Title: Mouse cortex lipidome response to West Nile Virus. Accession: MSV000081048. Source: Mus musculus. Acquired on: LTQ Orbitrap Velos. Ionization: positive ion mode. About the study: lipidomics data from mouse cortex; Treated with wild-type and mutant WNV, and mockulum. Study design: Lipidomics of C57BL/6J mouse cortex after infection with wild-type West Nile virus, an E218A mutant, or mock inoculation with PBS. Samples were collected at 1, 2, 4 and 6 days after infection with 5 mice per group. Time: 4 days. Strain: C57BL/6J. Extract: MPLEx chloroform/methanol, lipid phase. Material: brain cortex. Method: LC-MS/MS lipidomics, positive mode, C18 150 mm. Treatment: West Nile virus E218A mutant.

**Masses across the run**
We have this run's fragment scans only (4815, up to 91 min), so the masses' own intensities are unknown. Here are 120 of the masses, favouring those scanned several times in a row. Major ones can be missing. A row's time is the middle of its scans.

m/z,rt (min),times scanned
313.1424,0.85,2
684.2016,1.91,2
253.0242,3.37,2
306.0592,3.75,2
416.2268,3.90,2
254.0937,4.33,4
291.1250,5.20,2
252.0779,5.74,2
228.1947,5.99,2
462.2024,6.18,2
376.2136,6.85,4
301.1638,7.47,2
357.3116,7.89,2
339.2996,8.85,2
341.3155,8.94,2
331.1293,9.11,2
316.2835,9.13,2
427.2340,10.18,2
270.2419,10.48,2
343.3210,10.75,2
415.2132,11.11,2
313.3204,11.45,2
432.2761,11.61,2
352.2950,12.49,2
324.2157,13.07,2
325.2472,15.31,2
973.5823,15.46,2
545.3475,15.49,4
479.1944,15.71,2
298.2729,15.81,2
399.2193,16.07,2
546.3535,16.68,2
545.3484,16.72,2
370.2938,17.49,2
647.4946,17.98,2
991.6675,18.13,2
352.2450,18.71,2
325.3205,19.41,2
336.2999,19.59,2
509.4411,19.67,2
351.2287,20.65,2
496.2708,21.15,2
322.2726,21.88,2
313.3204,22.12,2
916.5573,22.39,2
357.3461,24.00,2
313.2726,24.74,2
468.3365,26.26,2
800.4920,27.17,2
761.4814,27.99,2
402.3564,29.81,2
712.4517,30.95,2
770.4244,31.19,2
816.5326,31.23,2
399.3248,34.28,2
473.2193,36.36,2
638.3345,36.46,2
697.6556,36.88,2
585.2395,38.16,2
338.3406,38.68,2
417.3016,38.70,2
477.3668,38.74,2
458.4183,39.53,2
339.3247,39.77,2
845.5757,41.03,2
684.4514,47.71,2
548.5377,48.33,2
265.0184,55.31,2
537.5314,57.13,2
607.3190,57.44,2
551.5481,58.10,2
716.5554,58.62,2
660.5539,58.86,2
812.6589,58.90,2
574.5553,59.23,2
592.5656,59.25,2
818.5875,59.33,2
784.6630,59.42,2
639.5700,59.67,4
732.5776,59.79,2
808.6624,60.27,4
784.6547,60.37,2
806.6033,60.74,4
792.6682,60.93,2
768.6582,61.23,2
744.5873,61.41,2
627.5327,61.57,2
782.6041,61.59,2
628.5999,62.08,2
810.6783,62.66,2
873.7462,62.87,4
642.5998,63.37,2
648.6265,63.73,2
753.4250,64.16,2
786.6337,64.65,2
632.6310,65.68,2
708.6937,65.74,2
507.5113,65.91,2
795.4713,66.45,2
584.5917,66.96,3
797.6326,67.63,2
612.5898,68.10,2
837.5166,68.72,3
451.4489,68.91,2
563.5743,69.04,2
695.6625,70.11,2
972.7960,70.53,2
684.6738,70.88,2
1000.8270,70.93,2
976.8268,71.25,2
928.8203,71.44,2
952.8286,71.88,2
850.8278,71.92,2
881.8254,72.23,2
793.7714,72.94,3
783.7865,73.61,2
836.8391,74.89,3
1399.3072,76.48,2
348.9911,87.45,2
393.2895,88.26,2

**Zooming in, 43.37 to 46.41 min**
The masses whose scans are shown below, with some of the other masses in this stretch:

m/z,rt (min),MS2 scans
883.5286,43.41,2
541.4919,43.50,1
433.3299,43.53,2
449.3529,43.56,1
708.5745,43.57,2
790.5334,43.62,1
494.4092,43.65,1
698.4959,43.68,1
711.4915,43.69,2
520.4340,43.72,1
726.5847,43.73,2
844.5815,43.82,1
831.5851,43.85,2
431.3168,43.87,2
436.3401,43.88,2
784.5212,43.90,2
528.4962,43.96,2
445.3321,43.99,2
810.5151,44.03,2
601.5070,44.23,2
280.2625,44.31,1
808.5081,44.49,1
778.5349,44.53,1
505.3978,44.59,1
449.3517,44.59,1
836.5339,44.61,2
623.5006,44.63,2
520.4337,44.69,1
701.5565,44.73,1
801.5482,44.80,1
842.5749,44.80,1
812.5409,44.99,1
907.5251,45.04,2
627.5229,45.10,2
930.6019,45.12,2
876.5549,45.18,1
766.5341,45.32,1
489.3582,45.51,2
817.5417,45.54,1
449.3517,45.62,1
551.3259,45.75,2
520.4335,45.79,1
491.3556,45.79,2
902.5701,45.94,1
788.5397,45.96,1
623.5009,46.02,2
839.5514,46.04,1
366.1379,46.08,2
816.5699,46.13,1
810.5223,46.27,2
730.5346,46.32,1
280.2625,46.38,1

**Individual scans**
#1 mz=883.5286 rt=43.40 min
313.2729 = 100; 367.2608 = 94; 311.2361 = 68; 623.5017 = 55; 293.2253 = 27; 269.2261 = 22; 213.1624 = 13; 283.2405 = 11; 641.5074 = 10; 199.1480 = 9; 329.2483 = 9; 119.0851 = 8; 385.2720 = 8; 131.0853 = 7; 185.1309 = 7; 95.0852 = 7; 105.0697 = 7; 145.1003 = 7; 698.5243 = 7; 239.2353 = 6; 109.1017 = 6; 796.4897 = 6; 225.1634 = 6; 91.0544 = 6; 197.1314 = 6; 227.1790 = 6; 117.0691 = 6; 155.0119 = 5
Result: Lipid PI 38:6 (C47H79O13P, [M+H]+); chains and positions are not fixed. (p = 0.94).
Peaks: 91.0544 = C7H7+ | 95.0852 = C7H11+ | 105.0697 = C8H9+ | 109.1017 = C8H13+ | 117.0691 = C9H9+ | 119.0851 = C9H11+ | 131.0853 = C10H11+ | 145.1003 = C11H13+ | 197.1314 = C15H17+ | 199.1480 = C15H19+ | 225.1634 = C17H21+ | 227.1790 = C17H23+ | 269.2261 = C20H29+ | 283.2405 = C21H31+ | 293.2253 = C22H29+ | 311.2361 = C22H31O+ | 313.2729 = C19H37O3+ | 329.2483 = C22H33O2+ | 367.2608 = C18H40O5P+ | 641.5074 = C41H70O3P+

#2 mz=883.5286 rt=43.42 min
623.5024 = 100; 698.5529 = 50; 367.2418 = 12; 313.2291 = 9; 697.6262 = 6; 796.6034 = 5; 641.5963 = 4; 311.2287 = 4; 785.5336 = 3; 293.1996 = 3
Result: Tentatively the lipid PI 38:6 (C47H79O13P, [M+H]+). This scan alone may not settle the call. (p = 0.69).
Peaks: 367.2418 = C28H31+

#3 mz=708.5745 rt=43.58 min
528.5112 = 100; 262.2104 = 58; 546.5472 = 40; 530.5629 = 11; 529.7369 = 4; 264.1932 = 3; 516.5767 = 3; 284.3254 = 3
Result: Likely the lipid HexCer 36:2;O2 (C42H79NO8, [M+H-H2O]+). This scan alone may not settle the call. (p = 0.75).
Peaks: 528.5112 = C36H66NO+ loss of C6H12O6 | 530.5629 = C37H72N+ loss of C5H6O7

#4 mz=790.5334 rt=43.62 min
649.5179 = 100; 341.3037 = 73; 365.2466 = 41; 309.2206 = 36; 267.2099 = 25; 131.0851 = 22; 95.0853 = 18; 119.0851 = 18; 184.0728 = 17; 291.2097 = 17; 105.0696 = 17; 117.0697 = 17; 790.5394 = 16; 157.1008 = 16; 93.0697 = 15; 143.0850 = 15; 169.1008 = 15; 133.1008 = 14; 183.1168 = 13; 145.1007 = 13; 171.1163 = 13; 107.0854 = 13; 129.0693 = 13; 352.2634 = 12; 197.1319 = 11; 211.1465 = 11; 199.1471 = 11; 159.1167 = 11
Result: Tentative composition C45H77NO8P+. (p = 0.86).
Peaks: 93.0697 = C7H9+ | 95.0853 = C7H11+ | 105.0696 = C8H9+ | 107.0854 = C8H11+ | 117.0697 = C9H9+ | 119.0851 = C9H11+ | 129.0693 = C10H9+ | 131.0851 = C10H11+ | 133.1008 = C10H13+ | 143.0850 = C11H11+ | 145.1007 = C11H13+ | 157.1008 = C12H13+ | 159.1167 = C12H15+ | 169.1008 = C13H13+ | 171.1163 = C13H15+ | 183.1168 = C14H15+ | 184.0728 = C5H15NO4P+ | 197.1319 = C15H17+ | 199.1471 = C15H19+ | 267.2099 = C20H27+ | 291.2097 = C22H27+ | 309.2206 = C22H29O+ | 341.3037 = C21H41O3+ | 352.2634 = C24H34NO+ | 365.2466 = C25H33O2+ | 649.5179 = C43H69O4+ loss of C2H8NO4P | 790.5394 = C45H77NO8P+ (precursor)

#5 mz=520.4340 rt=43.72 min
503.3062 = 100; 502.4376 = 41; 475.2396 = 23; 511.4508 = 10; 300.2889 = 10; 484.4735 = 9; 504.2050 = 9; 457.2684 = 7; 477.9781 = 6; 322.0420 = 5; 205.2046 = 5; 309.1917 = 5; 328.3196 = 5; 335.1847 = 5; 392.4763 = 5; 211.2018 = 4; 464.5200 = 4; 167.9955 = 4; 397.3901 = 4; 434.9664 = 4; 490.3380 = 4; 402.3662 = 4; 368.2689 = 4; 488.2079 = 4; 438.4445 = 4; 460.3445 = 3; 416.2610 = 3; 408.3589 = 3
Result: Tentative composition C32H58NO4+. This scan alone may not settle the call. Much of the strong signal is not assigned to this ion.

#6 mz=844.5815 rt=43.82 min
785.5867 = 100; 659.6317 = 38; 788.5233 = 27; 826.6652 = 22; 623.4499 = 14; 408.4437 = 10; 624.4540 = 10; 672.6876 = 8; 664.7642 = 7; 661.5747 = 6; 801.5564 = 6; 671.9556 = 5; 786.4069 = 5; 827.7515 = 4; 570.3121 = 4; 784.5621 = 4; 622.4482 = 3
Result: Tentative composition C49H83NO8P+.
Peaks: 624.4540 = C39H63NO3P+ | 661.5747 = C42H77O5+ loss of C7H6NO3P | 785.5867 = C48H82O6P+ loss of CHNO2 | 788.5233 = C45H75NO8P+ loss of C4H8

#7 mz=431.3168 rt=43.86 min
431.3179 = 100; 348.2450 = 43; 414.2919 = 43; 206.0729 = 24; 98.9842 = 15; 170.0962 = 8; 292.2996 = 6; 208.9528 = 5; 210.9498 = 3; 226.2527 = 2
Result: Losses from the precursor: NH3 to 414.2919. Small ions: 170.0962 C12H12N+. Ranked ion formulas (unconfirmed): C27H44ClN2+, score 0.35.

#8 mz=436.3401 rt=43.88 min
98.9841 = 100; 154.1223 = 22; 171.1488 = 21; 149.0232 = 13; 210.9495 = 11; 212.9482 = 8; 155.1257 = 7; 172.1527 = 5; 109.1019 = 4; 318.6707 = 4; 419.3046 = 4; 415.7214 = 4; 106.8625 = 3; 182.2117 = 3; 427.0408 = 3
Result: The ion is C26H46NO4+. This scan alone may not settle the call. Much of the strong signal is not assigned to this ion.

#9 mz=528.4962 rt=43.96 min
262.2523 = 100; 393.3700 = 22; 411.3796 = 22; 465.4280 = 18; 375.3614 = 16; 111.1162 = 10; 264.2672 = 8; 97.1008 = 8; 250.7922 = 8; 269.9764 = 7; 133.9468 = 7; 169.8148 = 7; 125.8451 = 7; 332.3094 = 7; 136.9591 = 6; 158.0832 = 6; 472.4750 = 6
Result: Tentative composition C32H66NO4+. This scan alone may not settle the call. (p = 0.69).
Peaks: 97.1008 = C7H13+ | 111.1162 = C8H15+ | 262.2523 = C18H32N+ | 264.2672 = C18H34N+ | 465.4280 = C30H57O3+

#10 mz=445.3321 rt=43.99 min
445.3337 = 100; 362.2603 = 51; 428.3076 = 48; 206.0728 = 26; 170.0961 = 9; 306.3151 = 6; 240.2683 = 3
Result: Losses from the precursor: NH3 to 428.3076. Ranked ion formulas (unconfirmed): C28H46ClN2+, score 0.67. The first would be C28H45ClN2 as [M+H]+. Assuming C28H46ClN2+: peaks explained: 428.3076 C28H43ClN+, 362.2603 C23H37ClN+, 306.3151 C21H40N+, 240.2683 C16H34N+, 206.0728 C12H13ClN+, 170.0961 C12H12N+.

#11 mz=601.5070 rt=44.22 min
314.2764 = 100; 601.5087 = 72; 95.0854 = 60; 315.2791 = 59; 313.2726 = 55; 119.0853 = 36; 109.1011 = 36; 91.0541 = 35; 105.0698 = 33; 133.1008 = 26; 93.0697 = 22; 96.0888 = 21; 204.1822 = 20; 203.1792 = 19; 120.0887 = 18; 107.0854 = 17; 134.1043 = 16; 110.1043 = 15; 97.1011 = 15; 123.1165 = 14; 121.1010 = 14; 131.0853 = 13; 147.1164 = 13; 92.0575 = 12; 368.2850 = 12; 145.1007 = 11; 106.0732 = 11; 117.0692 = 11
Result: Small ions: 147.1164 C11H15+, 145.1007 C11H13+, 133.1008 C10H13+, 131.0853 C10H11+, 123.1165 C9H15+, 121.1010 C9H13+, 119.0853 C9H11+, 117.0692 C9H9+, 109.1011 C8H13+, 107.0854 C8H11+, 105.0698 C8H9+, 97.1011 C7H13+, 95.0854 C7H11+, 93.0697 C7H9+, 91.0541 C7H7+. Commonly read as 91.0541 (benzyl or tropylium), though other structures fit.

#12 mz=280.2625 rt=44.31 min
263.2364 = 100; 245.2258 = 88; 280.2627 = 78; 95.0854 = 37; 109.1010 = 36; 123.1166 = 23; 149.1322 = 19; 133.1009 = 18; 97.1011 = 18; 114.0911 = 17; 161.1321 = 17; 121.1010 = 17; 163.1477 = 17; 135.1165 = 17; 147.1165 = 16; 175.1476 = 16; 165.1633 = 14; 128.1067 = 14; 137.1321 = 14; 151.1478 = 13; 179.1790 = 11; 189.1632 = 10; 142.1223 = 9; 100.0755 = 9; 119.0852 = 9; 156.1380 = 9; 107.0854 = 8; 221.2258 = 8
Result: Ion C18H34NO+, likely [M+H]+ of C18H33NO; structure open. (p = 0.87). Class: Fatty Acyls.
Peaks: 95.0854 = C7H11+ loss of C11H23NO | 97.1011 = C7H13+ loss of C11H21NO | 100.0755 = C5H10NO+ loss of C13H24 | 107.0854 = C8H11+ loss of C10H23NO | 109.1010 = C8H13+ loss of C10H21NO | 114.0911 = C6H12NO+ loss of C12H22 | 119.0852 = C9H11+ | 121.1010 = C9H13+ loss of C9H21NO | 123.1166 = C9H15+ loss of C9H19NO | 128.1067 = C7H14NO+ loss of C11H20 | 133.1009 = C10H13+ | 135.1165 = C10H15+ loss of C8H19NO | 137.1321 = C10H17+ loss of C8H17NO | 142.1223 = C8H16NO+ loss of C10H18 | 147.1165 = C11H15+ | 149.1322 = C11H17+ loss of C7H17NO | 151.1478 = C11H19+ loss of C7H15NO | 156.1380 = C9H18NO+ loss of C9H16 | 163.1477 = C12H19+ loss of C6H15NO | 165.1633 = C12H21+ loss of C6H13NO | 179.1790 = C13H23+ loss of C5H11NO | 221.2258 = C16H29+ loss of C2H5NO | 245.2258 = C18H29+ loss of H2O + NH3 | 263.2364 = C18H31O+ loss of NH3 | 280.2627 = C18H34NO+ (precursor)

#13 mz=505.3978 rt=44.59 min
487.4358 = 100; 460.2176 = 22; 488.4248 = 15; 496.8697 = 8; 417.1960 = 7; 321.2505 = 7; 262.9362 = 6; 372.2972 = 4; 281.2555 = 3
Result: Tentative composition C30H53N2O4+. This scan alone may not settle the call. Much of the strong signal is not assigned to this ion.

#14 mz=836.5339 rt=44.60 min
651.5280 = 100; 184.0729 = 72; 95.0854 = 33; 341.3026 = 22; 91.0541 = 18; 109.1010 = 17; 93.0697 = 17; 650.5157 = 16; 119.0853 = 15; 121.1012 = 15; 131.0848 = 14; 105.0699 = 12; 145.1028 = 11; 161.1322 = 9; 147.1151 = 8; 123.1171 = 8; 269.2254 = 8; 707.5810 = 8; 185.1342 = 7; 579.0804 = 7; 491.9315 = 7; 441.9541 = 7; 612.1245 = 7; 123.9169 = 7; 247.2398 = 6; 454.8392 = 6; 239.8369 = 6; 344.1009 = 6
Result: Small ions: 161.1322 C12H17+, 131.0848 C10H11+, 123.1171 C9H15+, 121.1012 C9H13+, 119.0853 C9H11+, 109.1010 C8H13+, 105.0699 C8H9+, 95.0854 C7H11+, 93.0697 C7H9+, 91.0541 C7H7+. Commonly read as 91.0541 (benzyl or tropylium), though other structures fit.

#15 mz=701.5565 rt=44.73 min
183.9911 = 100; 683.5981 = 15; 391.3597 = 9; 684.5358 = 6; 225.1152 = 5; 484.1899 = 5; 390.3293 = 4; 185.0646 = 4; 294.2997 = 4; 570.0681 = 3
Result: Tentatively the lipid SM 34:2;O2 (C39H77N2O6P, [M+H]+). This scan alone may not settle the call. (p = 0.69).
Peaks: 183.9911 = C7H5O4P+•

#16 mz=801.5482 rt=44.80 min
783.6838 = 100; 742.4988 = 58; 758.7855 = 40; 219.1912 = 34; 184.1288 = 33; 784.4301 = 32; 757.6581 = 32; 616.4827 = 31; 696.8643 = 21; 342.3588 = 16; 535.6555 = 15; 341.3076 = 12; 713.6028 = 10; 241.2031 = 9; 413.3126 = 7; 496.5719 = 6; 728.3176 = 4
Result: Tentative composition C48H73N4O6+. This scan alone may not settle the call. Much of the strong signal is not assigned to this ion.

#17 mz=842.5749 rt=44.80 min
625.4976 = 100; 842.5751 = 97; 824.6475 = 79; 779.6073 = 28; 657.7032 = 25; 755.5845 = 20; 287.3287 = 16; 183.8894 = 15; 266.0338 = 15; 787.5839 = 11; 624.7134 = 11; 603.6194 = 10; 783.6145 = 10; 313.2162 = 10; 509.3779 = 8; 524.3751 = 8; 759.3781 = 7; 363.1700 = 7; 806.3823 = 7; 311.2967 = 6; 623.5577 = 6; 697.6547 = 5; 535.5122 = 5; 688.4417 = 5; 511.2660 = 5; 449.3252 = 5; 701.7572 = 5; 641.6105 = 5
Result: Tentative composition C50H76N5O6+. This ion alone may not settle the call.

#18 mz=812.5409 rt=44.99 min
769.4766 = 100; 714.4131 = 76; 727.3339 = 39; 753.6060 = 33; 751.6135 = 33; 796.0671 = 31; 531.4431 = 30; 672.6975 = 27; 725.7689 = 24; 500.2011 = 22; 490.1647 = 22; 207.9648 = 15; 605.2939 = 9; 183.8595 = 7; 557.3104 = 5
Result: Tentative composition C44H79NO10P+. This scan alone may not settle the call. Much of the strong signal is not assigned to this ion.

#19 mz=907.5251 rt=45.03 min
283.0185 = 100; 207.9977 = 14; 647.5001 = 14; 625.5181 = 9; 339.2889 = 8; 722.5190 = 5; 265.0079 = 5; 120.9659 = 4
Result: Ion C47H81NaO13P+, likely [M+Na]+ of C47H81O13P; structure open. (p = 0.97). Class: Glycerophospholipids.
Peaks: 265.0079 = C6H11NaO8P+ | 283.0185 = C6H13NaO9P+ | 339.2889 = C21H39O3+

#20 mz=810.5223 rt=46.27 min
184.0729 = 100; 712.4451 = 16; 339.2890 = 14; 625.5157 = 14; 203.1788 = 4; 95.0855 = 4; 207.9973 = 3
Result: Ion C44H77NO10P+, likely [M+H]+ of C44H76NO10P; structure open. (p = 0.93). Class: Glycerophospholipids.
Peaks: 184.0729 = C5H15NO4P+ | 203.1788 = C15H23+ | 339.2890 = C21H39O3+ | 712.4451 = C42H65O7P+•

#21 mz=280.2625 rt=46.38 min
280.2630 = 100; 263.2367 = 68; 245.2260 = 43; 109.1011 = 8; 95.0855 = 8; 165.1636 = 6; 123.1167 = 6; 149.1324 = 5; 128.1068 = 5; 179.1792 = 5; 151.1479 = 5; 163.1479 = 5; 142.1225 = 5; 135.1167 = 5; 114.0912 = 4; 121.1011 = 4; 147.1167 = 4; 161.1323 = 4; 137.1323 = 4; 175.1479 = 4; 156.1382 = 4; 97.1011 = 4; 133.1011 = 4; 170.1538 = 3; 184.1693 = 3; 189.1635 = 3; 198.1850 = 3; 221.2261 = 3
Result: The ion is C18H34NO+. (p = 1.00). Class: Fatty Acyls.
Peaks: 95.0855 = C7H11+ loss of C11H23NO | 97.1011 = C7H13+ loss of C11H21NO | 109.1011 = C8H13+ loss of C10H21NO | 114.0912 = C6H12NO+ loss of C12H22 | 121.1011 = C9H13+ loss of C9H21NO | 123.1167 = C9H15+ loss of C9H19NO | 128.1068 = C7H14NO+ loss of C11H20 | 133.1011 = C10H13+ | 135.1167 = C10H15+ loss of C8H19NO | 137.1323 = C10H17+ loss of C8H17NO | 142.1225 = C8H16NO+ loss of C10H18 | 147.1167 = C11H15+ | 149.1324 = C11H17+ loss of C7H17NO | 151.1479 = C11H19+ loss of C7H15NO | 156.1382 = C9H18NO+ loss of C9H16 | 163.1479 = C12H19+ loss of C6H15NO | 165.1636 = C12H21+ loss of C6H13NO | 170.1538 = C10H20NO+ loss of C8H14 | 179.1792 = C13H23+ loss of C5H11NO | 184.1693 = C11H22NO+ loss of C7H12 | 198.1850 = C12H24NO+ loss of C6H10 | 245.2260 = C18H29+ loss of H2O + NH3 | 263.2367 = C18H31O+ loss of NH3 | 280.2630 = C18H34NO+ (precursor)

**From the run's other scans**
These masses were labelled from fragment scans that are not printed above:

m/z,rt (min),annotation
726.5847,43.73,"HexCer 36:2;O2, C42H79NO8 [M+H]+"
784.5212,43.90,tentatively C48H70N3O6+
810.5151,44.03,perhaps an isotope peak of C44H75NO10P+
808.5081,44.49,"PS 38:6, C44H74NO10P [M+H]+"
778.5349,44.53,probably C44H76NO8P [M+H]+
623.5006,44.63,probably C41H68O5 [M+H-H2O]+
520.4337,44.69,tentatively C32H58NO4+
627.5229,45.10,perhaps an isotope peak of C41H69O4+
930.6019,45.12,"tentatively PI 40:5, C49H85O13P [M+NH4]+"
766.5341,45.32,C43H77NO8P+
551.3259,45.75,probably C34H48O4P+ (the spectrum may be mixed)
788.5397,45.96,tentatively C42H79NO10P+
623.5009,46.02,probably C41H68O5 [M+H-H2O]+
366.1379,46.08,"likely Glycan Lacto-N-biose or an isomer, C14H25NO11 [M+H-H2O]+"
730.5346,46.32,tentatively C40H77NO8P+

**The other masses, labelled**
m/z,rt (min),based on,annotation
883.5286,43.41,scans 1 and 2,"PI 38:6, C47H79O13P [M+H]+"
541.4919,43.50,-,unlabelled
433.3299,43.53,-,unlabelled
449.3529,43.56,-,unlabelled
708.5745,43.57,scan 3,"likely HexCer 36:2;O2, C42H79NO8 [M+H-H2O]+"
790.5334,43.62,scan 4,tentatively C45H77NO8P+
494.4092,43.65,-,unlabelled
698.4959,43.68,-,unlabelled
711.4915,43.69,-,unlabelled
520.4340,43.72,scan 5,tentatively C32H58NO4+ (the spectrum may be mixed)
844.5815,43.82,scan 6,tentatively C49H83NO8P+
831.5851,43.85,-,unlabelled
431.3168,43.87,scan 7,unlabelled
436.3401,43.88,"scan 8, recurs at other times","probably C26H46NO4+ (the spectrum may be mixed) (perhaps background, or a peak's tail)"
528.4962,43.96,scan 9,tentatively C32H66NO4+
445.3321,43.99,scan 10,unlabelled
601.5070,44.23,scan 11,unlabelled
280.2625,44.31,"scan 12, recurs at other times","probably C18H33NO [M+H]+ (perhaps background, or a peak's tail)"
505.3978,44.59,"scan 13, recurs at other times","tentatively C30H53N2O4+ (the spectrum may be mixed) (perhaps background, or a peak's tail)"
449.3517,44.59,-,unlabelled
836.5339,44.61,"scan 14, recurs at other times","unlabelled (perhaps background, or a peak's tail)"
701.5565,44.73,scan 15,"tentatively SM 34:2;O2, C39H77N2O6P [M+H]+"
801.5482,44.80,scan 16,tentatively C48H73N4O6+ (the spectrum may be mixed)
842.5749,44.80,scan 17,tentatively C50H76N5O6+
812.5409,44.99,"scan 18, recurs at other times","tentatively C44H79NO10P+ (the spectrum may be mixed) (perhaps background, or a peak's tail)"
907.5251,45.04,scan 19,probably C47H81O13P [M+Na]+
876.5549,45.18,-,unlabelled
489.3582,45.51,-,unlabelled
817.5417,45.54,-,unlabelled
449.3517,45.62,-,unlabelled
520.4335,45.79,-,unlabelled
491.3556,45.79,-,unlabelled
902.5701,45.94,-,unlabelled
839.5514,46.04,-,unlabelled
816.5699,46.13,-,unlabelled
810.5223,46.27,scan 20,probably C44H76NO10P [M+H]+
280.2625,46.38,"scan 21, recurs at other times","C18H34NO+ (perhaps background, or a peak's tail)"